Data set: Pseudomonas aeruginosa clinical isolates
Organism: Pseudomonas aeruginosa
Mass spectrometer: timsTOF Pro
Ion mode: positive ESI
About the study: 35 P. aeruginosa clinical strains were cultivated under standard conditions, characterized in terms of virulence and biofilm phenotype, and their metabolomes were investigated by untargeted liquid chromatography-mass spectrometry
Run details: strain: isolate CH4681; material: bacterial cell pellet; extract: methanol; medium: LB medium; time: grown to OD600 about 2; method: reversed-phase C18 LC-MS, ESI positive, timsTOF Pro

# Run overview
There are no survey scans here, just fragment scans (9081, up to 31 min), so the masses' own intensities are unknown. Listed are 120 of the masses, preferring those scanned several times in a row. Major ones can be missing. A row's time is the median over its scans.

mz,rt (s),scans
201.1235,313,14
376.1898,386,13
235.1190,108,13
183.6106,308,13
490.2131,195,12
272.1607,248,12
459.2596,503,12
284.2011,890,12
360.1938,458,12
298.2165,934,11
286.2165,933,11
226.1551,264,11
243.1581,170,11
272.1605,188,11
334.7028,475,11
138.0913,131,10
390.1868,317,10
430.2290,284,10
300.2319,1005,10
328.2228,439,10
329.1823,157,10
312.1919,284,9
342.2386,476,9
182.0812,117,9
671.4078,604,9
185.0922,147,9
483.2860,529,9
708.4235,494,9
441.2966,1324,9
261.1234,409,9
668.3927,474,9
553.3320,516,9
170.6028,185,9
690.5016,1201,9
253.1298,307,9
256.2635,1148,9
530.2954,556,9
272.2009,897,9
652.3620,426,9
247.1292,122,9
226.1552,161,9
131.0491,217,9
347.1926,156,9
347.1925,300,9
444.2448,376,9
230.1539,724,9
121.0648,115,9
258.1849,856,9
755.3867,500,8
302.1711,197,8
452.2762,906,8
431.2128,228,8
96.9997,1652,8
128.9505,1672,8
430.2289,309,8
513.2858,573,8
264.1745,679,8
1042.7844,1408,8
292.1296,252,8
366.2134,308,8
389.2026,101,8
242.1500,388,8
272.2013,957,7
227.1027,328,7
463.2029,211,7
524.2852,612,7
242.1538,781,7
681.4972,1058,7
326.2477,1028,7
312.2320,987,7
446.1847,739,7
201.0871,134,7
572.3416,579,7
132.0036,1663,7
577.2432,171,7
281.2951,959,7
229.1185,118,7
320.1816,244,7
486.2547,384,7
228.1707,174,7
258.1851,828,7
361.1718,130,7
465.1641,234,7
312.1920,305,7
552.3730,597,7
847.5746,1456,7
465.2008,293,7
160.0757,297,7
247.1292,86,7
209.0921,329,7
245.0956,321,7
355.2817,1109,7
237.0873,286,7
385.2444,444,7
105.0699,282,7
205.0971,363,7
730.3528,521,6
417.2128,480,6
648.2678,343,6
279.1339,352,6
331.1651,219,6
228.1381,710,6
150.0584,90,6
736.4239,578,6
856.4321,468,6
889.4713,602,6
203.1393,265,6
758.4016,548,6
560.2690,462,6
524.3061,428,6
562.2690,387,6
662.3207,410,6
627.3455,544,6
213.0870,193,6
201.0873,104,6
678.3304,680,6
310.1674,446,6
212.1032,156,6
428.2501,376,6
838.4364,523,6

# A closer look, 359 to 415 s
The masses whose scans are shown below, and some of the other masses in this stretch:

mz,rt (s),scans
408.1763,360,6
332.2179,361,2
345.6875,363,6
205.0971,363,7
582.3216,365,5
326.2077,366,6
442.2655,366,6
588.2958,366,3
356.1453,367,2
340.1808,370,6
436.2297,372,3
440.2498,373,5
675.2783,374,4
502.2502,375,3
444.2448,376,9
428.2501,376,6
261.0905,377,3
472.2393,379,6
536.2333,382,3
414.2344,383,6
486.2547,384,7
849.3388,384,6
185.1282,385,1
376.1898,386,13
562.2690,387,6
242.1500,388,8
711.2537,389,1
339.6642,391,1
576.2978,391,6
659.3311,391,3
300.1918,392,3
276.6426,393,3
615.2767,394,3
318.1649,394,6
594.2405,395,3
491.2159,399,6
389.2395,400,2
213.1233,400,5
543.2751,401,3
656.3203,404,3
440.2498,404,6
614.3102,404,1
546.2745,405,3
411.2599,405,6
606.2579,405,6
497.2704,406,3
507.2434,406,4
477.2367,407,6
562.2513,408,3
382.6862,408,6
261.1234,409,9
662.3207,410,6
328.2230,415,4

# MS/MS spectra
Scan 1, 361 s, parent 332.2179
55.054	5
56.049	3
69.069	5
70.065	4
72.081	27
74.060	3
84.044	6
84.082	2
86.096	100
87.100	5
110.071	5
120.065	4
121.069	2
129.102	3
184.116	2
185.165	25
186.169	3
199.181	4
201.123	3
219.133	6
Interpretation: Likely formula C15H29N3O5 ([M+H]+, ion C15H30N3O5+). Likely class: Polypeptides.
Peak assignments:
  m/z 55.054 C4H7+
  m/z 69.069 C5H9+
  m/z 70.065 C4H8N+
  m/z 72.081 C4H10N+
  m/z 84.044 C4H6NO+
  m/z 86.096 C5H12N+
  m/z 110.071 C5H8N3+
  m/z 120.065 C4H10NO3+
  m/z 185.165 C10H21N2O+
Candidates for C15H29N3O5 [M+H]+, with the chance of each:
  Ile-Ile-Ser, CCC(C)C(N)C(=O)NC(C(=O)NC(CO)C(=O)O)C(C)CC, p=0.09
  Ile-Leu-Ser, CCC(C)C(N)C(=O)NC(CC(C)C)C(=O)NC(CO)C(=O)O, p=0.08
  Leu-Ile-Ser, CCC(C)C(NC(=O)C(N)CC(C)C)C(=O)NC(CO)C(=O)O, p=0.07
  Leu-Leu-Ser, CC(C)CC(N)C(=O)NC(CC(C)C)C(=O)NC(CO)C(=O)O, p=0.05
  none of these, p=0.71

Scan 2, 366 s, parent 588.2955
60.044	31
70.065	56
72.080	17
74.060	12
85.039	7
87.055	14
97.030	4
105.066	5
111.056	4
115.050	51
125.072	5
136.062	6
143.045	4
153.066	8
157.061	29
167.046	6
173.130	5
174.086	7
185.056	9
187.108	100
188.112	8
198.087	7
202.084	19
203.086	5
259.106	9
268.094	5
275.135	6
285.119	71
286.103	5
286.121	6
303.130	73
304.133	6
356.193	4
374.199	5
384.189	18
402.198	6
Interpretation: Best ion formula, uncertain: C24H42N7O10+.
Peak assignments:
  m/z 60.044 C2H6NO+
  m/z 70.065 C4H8N+
  m/z 72.080 C4H10N+
  m/z 74.060 C3H8NO+
  m/z 85.039 C3H5N2O+
  m/z 87.055 C3H7N2O+
  m/z 105.066 C3H9N2O2+
  m/z 111.056 C5H7N2O+
  m/z 115.050 C4H7N2O2+
  m/z 125.072 C6H9N2O+
  m/z 136.062 C5H6N5+
  m/z 143.045 C5H7N2O3+
  m/z 153.066 C7H9N2O2+
  m/z 157.061 C6H9N2O3+
  m/z 167.046 C7H7N2O3+
  m/z 187.108 C8H15N2O3+
  m/z 198.087 C8H12N3O3+
  m/z 202.084 C8H8N7+
  m/z 268.094 C12H10N7O+
  m/z 275.135 C10H19N4O5+
  m/z 285.119 C11H17N4O5+
  m/z 286.103 C11H16N3O6+
  m/z 303.130 C11H19N4O6+
  m/z 374.199 C10H28N7O8+
  m/z 384.189 C18H28N2O7+•
  m/z 402.198 C16H28N5O7+

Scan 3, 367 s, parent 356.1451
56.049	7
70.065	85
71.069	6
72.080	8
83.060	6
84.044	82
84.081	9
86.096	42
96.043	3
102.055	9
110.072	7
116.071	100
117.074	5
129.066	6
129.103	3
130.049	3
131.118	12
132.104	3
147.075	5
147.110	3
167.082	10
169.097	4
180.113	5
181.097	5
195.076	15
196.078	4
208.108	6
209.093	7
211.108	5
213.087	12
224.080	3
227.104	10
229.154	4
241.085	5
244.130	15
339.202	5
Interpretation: Likely formula C15H21N3O7 ([M+H]+, ion C15H22N3O7+).
Peak assignments:
  m/z 56.049 C3H6N+
  m/z 70.065 C4H8N+
  m/z 72.080 C4H10N+
  m/z 83.060 C4H7N2+
  m/z 84.044 C4H6NO+
  m/z 84.081 C5H10N+
  m/z 86.096 C5H12N+
  m/z 102.055 C4H8NO2+
  m/z 110.072 C5H8N3+
  m/z 116.071 C5H10NO2+
  m/z 129.066 C5H9N2O2+
  m/z 131.118 C6H15N2O+
  m/z 167.082 C8H11N2O2+
  m/z 169.097 C8H13N2O2+
  m/z 180.113 C9H14N3O+
  m/z 181.097 C9H13N2O2+
  m/z 195.076 C9H11N2O3+
  m/z 208.108 C10H14N3O2+
  m/z 211.108 C10H15N2O3+
  m/z 213.087 C9H13N2O4+
Candidates, with the chance of each:
  Glu-Glu-Pro, NC(CCC(=O)O)C(=O)NC(CCC(=O)O)C(=O)N1CCCC1C(=O)O as [M+H-H2O]+, p=0.13
  O=C(O)CCC(NC(=O)C1CCC(=O)N1)C(=O)N1CCCC1C(=O)O as [M+H]+ (in silico), p=0.07
  none of these, p=0.80

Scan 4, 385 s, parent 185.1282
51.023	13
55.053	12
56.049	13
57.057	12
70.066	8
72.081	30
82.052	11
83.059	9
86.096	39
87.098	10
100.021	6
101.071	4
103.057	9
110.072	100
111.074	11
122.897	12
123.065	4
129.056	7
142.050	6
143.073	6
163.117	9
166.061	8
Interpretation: Best ion formula, uncertain: C9H17N2O2+.
Peak assignments:
  m/z 51.023 C4H3+
  m/z 56.049 C3H6N+
  m/z 72.081 C4H10N+
  m/z 86.096 C5H12N+ (loss of C4H5NO2)
  m/z 101.071 C4H9N2O+ (loss of C5H8O)

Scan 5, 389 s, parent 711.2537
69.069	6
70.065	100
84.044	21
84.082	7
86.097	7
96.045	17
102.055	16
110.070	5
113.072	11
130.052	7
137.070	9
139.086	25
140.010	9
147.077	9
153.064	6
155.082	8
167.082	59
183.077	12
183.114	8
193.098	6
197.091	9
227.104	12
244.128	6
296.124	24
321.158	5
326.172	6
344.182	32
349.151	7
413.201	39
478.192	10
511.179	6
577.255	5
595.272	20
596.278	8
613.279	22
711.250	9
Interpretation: By mass alone: 167.082 C8H11N2O2+, 147.077 C5H11N2O3+, 139.086 C7H11N2O+, 84.044 C4H6NO+, 70.065 C4H8N+. Often a marker: 84.044 (glutamate or glutamine fragment), 70.065 (proline immonium); isomers are possible. Formula: undetermined. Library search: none.

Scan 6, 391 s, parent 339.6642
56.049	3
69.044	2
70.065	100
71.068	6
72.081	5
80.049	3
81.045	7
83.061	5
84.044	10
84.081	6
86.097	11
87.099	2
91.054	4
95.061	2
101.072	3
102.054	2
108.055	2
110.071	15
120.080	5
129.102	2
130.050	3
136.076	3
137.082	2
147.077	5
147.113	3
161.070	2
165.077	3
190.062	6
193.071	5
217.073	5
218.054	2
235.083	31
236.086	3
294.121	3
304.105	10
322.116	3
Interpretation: By mass alone: 110.071 C5H8N3+, 86.097 C5H12N+, 84.081 C5H10N+, 84.044 C4H6NO+, 70.065 C4H8N+. Often a marker: 110.071 (histidine immonium), 70.065 (proline immonium); isomers are possible. Formula: undetermined. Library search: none.

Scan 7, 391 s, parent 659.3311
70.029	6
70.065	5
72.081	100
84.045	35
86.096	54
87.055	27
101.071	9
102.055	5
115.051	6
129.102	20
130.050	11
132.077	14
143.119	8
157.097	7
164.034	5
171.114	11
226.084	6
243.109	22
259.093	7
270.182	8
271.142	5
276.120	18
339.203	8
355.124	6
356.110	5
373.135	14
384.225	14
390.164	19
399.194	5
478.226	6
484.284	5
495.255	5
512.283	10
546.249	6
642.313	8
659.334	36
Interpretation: By mass alone: 157.097 C7H13N2O2+, 130.050 C5H8NO3+, 129.102 C6H13N2O+, 101.071 C4H9N2O+, 87.055 C3H7N2O+, 86.096 C5H12N+, 84.045 C4H6NO+, 72.081 C4H10N+, 70.029 C3H4NO+. Often a marker: 84.045 (glutamate or glutamine fragment); isomers are possible. Candidate ion formulas, none certain: C30H51N4O10S+, score 0.14. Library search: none.

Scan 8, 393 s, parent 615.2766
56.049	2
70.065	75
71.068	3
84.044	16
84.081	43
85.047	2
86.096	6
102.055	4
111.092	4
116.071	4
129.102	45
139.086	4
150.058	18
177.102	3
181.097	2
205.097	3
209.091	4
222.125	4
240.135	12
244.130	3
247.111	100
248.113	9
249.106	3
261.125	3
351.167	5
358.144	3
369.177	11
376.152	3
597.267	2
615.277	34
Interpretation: By mass alone: 129.102 C6H13N2O+, 86.096 C5H12N+, 84.081 C5H10N+, 84.044 C4H6NO+, 70.065 C4H8N+. Often a marker: 84.081 (lysine or pipecolate immonium), 84.044 (glutamate or glutamine fragment), 70.065 (proline immonium); isomers are possible. Formula: undetermined. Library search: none.

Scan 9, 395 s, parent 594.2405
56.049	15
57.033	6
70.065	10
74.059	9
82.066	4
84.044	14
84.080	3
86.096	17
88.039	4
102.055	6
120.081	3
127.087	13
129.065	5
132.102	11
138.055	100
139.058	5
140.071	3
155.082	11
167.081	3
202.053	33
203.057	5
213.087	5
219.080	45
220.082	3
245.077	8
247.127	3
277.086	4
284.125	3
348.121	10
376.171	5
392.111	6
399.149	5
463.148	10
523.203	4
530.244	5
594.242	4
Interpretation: By mass alone: 138.055 C7H8NO2+, 132.102 C6H14NO2+, 127.087 C6H11N2O+, 102.055 C4H8NO2+, 86.096 C5H12N+, 84.044 C4H6NO+, 57.033 C3H5O+, 56.049 C3H6N+. Often a marker: 86.096 (leucine or isoleucine immonium); isomers are possible. Formula: undetermined. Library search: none.

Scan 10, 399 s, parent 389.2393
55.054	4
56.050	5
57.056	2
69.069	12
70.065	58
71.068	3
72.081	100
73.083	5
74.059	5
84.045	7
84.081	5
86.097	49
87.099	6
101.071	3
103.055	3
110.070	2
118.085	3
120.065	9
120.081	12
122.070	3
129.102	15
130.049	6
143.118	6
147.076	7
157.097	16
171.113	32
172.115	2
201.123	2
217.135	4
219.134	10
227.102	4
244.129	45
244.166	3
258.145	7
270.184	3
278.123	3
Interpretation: Likely formula C17H32N4O6 ([M+H]+, ion C17H33N4O6+). Likely class: Polypeptides.
Peak assignments:
  m/z 56.050 C3H6N+
  m/z 69.069 C5H9+
  m/z 70.065 C4H8N+
  m/z 72.081 C4H10N+
  m/z 74.059 C3H8NO+
  m/z 84.045 C4H6NO+
  m/z 84.081 C5H10N+
  m/z 86.097 C5H12N+
  m/z 120.065 C4H10NO3+
  m/z 120.081 C8H10N+
  m/z 129.102 C6H13N2O+
  m/z 130.049 C5H8NO3+
  m/z 143.118 C7H15N2O+
  m/z 147.076 C5H11N2O3+
  m/z 157.097 C7H13N2O2+
  m/z 171.113 C8H15N2O2+
  m/z 219.134 C9H19N2O4+
  m/z 244.129 C10H18N3O4+
  m/z 258.145 C11H20N3O4+
Candidates for C17H32N4O6 [M+H]+, with the chance of each:
  CCC(C)C(N)C(=O)NCC(=O)NC(C(=O)NC(C(=O)O)C(C)O)C(C)C (in silico), p=0.12
  none of these, p=0.88

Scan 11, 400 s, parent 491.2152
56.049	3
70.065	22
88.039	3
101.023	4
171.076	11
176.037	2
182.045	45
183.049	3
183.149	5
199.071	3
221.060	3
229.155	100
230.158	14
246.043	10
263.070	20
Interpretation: The ion is C20H35N4O8S+. Likely class: Polypeptides.
Peak assignments:
  m/z 70.065 C4H8N+
  m/z 101.023 C4H5O3+
  m/z 171.076 C7H11N2O3+
  m/z 182.045 C8H8NO4+
  m/z 183.149 C10H19N2O+
  m/z 229.155 C11H21N2O3+
  m/z 246.043 C9H12NO5S+

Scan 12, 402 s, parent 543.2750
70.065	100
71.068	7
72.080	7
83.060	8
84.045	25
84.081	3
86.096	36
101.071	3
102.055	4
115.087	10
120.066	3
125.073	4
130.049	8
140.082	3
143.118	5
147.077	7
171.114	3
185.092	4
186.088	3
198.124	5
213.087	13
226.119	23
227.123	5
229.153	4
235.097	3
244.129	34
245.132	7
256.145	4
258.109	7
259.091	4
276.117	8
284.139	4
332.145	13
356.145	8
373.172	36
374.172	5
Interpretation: Likely formula C23H38N6O9 ([M+H]+, ion C23H39N6O9+).
Peak assignments:
  m/z 70.065 C4H8N+
  m/z 72.080 C4H10N+
  m/z 83.060 C4H7N2+
  m/z 84.045 C4H6NO+
  m/z 86.096 C5H12N+
  m/z 102.055 C4H8NO2+
  m/z 115.087 C5H11N2O+
  m/z 130.049 C5H8NO3+
  m/z 143.118 C7H15N2O+
  m/z 147.077 C5H11N2O3+
  m/z 185.092 C8H13N2O3+
  m/z 198.124 C9H16N3O2+
  m/z 213.087 C9H13N2O4+
  m/z 226.119 C10H16N3O3+
  m/z 244.129 C10H18N3O4+
  m/z 256.145 C15H18N3O+
  m/z 332.145 C13H22N3O7+
  m/z 356.145 C15H22N3O7+
  m/z 373.172 C15H25N4O7+
Candidates for C23H38N6O9 [M+H]+, with the chance of each:
  CCC(C)C(NC(=O)CN)C(=O)N1CCCC1C(=O)NC(CCC(N)=O)C(=O)NC(CCC(=O)O)C(=O)O (in silico), p=0.10
  CC(C)CC(NC(=O)CN)C(=O)N1CCCC1C(=O)NC(CCC(N)=O)C(=O)NC(CCC(=O)O)C(=O)O (in silico), p=0.07
  none of these, p=0.83

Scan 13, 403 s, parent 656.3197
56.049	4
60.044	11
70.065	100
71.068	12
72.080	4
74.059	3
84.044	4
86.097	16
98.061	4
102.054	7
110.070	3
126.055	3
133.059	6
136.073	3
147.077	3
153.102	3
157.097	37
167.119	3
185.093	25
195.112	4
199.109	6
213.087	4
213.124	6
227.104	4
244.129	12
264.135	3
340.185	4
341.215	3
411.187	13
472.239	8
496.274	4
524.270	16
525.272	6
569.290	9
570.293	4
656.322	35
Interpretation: By mass alone: 157.097 C7H13N2O2+, 86.097 C5H12N+, 70.065 C4H8N+, 60.044 C2H6NO+. Often a marker: 86.097 (leucine or isoleucine immonium), 70.065 (proline immonium); isomers are possible. Formula: undetermined. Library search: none.

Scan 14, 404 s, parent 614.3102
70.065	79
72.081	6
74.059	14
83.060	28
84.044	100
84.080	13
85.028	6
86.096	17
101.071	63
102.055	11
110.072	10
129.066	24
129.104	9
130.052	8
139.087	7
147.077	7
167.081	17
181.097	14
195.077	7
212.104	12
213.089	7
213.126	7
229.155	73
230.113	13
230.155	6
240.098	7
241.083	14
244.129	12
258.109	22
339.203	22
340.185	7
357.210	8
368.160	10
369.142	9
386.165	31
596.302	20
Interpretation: By mass alone: 167.081 C8H11N2O2+, 139.087 C7H11N2O+, 129.066 C5H9N2O2+, 102.055 C4H8NO2+, 101.071 C4H9N2O+, 86.096 C5H12N+, 84.044 C4H6NO+, 83.060 C4H7N2+, 72.081 C4H10N+, 70.065 C4H8N+. Often a marker: 86.096 (leucine or isoleucine immonium), 84.044 (glutamate or glutamine fragment), 70.065 (proline immonium); isomers are possible. Formula: undetermined. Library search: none.

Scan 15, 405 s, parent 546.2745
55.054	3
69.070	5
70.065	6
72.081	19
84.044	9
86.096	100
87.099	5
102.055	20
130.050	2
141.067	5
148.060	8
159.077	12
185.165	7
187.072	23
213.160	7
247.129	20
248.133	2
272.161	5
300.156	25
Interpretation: Likely formula C23H39N5O10 ([M+H]+, ion C23H40N5O10+). Likely class: Carboxylic acids and derivatives.
Peak assignments:
  m/z 69.070 C5H9+
  m/z 70.065 C4H8N+
  m/z 72.081 C4H10N+
  m/z 84.044 C4H6NO+
  m/z 86.096 C5H12N+
  m/z 102.055 C4H8NO2+
  m/z 141.067 C6H9N2O2+
  m/z 148.060 C5H10NO4+
  m/z 159.077 C6H11N2O3+
  m/z 185.165 C10H21N2O+
  m/z 187.072 C7H11N2O4+
  m/z 213.160 C11H21N2O2+
  m/z 247.129 C10H19N2O5+
  m/z 272.161 C12H22N3O4+
  m/z 300.156 C13H22N3O5+
Candidates for C23H39N5O10 [M+H]+, with the chance of each:
  CCC(C)C(NC(=O)C(CCC(=O)O)NC(=O)CN)C(=O)NC(C(=O)NC(CCC(=O)O)C(=O)O)C(C)C (in silico), p=0.13
  none of these, p=0.87

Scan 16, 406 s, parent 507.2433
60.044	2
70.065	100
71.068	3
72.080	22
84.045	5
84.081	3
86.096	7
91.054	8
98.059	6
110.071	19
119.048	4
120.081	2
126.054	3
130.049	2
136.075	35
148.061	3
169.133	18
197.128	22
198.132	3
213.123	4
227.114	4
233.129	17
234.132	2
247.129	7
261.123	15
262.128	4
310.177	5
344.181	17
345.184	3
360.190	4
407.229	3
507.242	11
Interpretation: Likely formula C24H34N4O8 ([M+H]+, ion C24H35N4O8+). Likely class: Polypeptides.
Peak assignments:
  m/z 70.065 C4H8N+
  m/z 72.080 C4H10N+
  m/z 84.045 C4H6NO+
  m/z 86.096 C5H12N+
  m/z 91.054 C7H7+
  m/z 98.059 C5H8NO+
  m/z 110.071 C5H8N3+
  m/z 136.075 C8H10NO+
  m/z 169.133 C9H17N2O+
  m/z 197.128 C10H17N2O2+
  m/z 213.123 C10H17N2O3+
  m/z 227.114 C9H15N4O3+
  m/z 233.129 C13H17N2O2+
  m/z 247.129 C10H19N2O5+
  m/z 261.123 C14H17N2O3+
  m/z 310.177 C15H24N3O4+
  m/z 344.181 C15H26N3O6+
  m/z 507.242 precursor
Candidates for C24H34N4O8 [M+H]+, with the chance of each:
  CC(C)C(NC(=O)C1CCCN1C(=O)C(N)Cc1ccc(O)cc1)C(=O)NC(CCC(=O)O)C(=O)O (in silico), p=0.21
  none of these, p=0.79

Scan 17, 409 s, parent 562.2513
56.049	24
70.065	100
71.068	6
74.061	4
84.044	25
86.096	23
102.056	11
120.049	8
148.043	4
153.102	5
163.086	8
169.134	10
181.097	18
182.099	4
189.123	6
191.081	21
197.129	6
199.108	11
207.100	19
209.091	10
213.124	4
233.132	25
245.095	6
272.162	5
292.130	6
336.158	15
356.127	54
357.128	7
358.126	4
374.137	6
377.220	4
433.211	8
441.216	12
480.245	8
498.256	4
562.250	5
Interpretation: Likely formula C23H39N5O9S ([M+H]+, ion C23H40N5O9S+). Likely class: Polypeptides.
Peak assignments:
  m/z 56.049 C3H6N+
  m/z 70.065 C4H8N+
  m/z 84.044 C4H6NO+
  m/z 86.096 C5H12N+
  m/z 102.056 C4H8NO2+
  m/z 120.049 C4H10NOS+
  m/z 148.043 C5H10NO2S+
  m/z 153.102 C8H13N2O+
  m/z 163.086 C9H11N2O+
  m/z 169.134 C9H17N2O+
  m/z 181.097 C9H13N2O2+
  m/z 189.123 C8H17N2O3+
  m/z 191.081 C10H11N2O2+
  m/z 197.129 C10H17N2O2+
  m/z 199.108 C9H15N2O3+
  m/z 207.100 C10H13N3O2+•
  m/z 245.095 C10H17N2O3S+
  m/z 292.130 C14H18N3O4+
  m/z 336.158 C13H26N3O5S+
  m/z 356.127 C15H22N3O5S+
  m/z 433.211 C18H33N4O6S+
  m/z 480.245 C22H34N5O7+
  m/z 498.256 C22H36N5O8+ (loss of CH4OS)
  m/z 562.250 precursor

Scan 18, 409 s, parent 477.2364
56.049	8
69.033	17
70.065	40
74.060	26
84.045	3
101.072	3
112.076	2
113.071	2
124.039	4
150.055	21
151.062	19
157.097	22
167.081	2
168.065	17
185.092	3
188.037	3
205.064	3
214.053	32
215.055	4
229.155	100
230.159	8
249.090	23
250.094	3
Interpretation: The ion is C20H37N4O7S+. Likely class: Polypeptides.
Peak assignments:
  m/z 56.049 C3H6N+
  m/z 69.033 C4H5O+
  m/z 70.065 C4H8N+
  m/z 74.060 C3H8NO+
  m/z 150.055 C8H8NO2+
  m/z 157.097 C7H13N2O2+
  m/z 168.065 C8H10NO3+
  m/z 214.053 C9H12NO3S+
  m/z 229.155 C11H21N2O3+

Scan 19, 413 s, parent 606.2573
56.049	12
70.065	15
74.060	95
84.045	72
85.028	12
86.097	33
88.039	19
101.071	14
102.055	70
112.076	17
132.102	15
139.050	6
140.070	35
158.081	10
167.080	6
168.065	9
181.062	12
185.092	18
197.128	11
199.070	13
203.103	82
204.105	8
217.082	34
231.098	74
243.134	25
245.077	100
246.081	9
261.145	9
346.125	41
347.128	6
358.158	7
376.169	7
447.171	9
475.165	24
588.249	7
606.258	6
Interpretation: By mass alone: 168.065 C8H10NO3+, 140.070 C7H10NO2+, 139.050 C6H7N2O2+, 132.102 C6H14NO2+, 112.076 C6H10NO+, 102.055 C4H8NO2+, 101.071 C4H9N2O+, 88.039 C3H6NO2+, 86.097 C5H12N+, 85.028 C4H5O2+, 84.045 C4H6NO+, 74.060 C3H8NO+, 70.065 C4H8N+. Often a marker: 86.097 (leucine or isoleucine immonium), 84.045 (glutamate or glutamine fragment); isomers are possible. Candidate ion formulas, none certain: C32H32N9O4+, score 0.11. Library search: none.

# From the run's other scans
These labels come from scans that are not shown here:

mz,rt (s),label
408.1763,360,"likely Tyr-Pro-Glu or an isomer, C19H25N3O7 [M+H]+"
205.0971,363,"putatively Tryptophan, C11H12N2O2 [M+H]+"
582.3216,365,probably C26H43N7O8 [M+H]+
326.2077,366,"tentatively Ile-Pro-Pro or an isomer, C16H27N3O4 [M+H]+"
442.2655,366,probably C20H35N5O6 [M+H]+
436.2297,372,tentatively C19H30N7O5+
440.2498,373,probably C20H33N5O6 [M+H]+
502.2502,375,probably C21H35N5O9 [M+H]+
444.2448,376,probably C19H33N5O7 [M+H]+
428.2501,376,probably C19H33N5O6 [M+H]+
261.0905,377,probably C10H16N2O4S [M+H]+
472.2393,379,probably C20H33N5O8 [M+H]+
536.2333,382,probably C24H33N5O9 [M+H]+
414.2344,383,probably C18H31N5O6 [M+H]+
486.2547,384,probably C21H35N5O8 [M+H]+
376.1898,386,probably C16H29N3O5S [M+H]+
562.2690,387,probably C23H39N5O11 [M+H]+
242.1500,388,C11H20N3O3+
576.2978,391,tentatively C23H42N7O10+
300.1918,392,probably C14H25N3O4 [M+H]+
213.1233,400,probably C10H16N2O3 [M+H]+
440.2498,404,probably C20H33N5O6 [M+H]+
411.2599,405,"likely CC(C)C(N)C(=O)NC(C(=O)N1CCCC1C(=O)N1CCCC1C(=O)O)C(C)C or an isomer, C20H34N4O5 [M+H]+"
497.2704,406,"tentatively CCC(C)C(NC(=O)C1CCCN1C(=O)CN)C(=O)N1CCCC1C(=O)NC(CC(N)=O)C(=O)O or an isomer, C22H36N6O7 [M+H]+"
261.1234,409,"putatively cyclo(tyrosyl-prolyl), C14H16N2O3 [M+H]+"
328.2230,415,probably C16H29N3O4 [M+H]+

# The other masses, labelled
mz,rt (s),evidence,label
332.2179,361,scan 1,probably C15H29N3O5 [M+H]+
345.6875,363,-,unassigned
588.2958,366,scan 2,tentatively C24H42N7O10+
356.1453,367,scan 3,probably C15H21N3O7 [M+H]+
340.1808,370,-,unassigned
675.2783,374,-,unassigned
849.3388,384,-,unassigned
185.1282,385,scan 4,tentatively C9H17N2O2+
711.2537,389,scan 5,unassigned
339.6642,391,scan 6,unassigned
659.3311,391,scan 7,unassigned
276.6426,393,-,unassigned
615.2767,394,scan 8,unassigned
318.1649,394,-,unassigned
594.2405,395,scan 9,unassigned
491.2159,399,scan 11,C20H35N4O8S+
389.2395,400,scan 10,probably C17H32N4O6 [M+H]+
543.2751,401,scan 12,probably C23H38N6O9 [M+H]+
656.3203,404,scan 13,unassigned
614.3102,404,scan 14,unassigned
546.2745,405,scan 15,probably C23H39N5O10 [M+H]+
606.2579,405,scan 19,unassigned
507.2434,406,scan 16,probably C24H34N4O8 [M+H]+
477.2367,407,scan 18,C20H37N4O7S+
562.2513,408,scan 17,probably C23H39N5O9S [M+H]+
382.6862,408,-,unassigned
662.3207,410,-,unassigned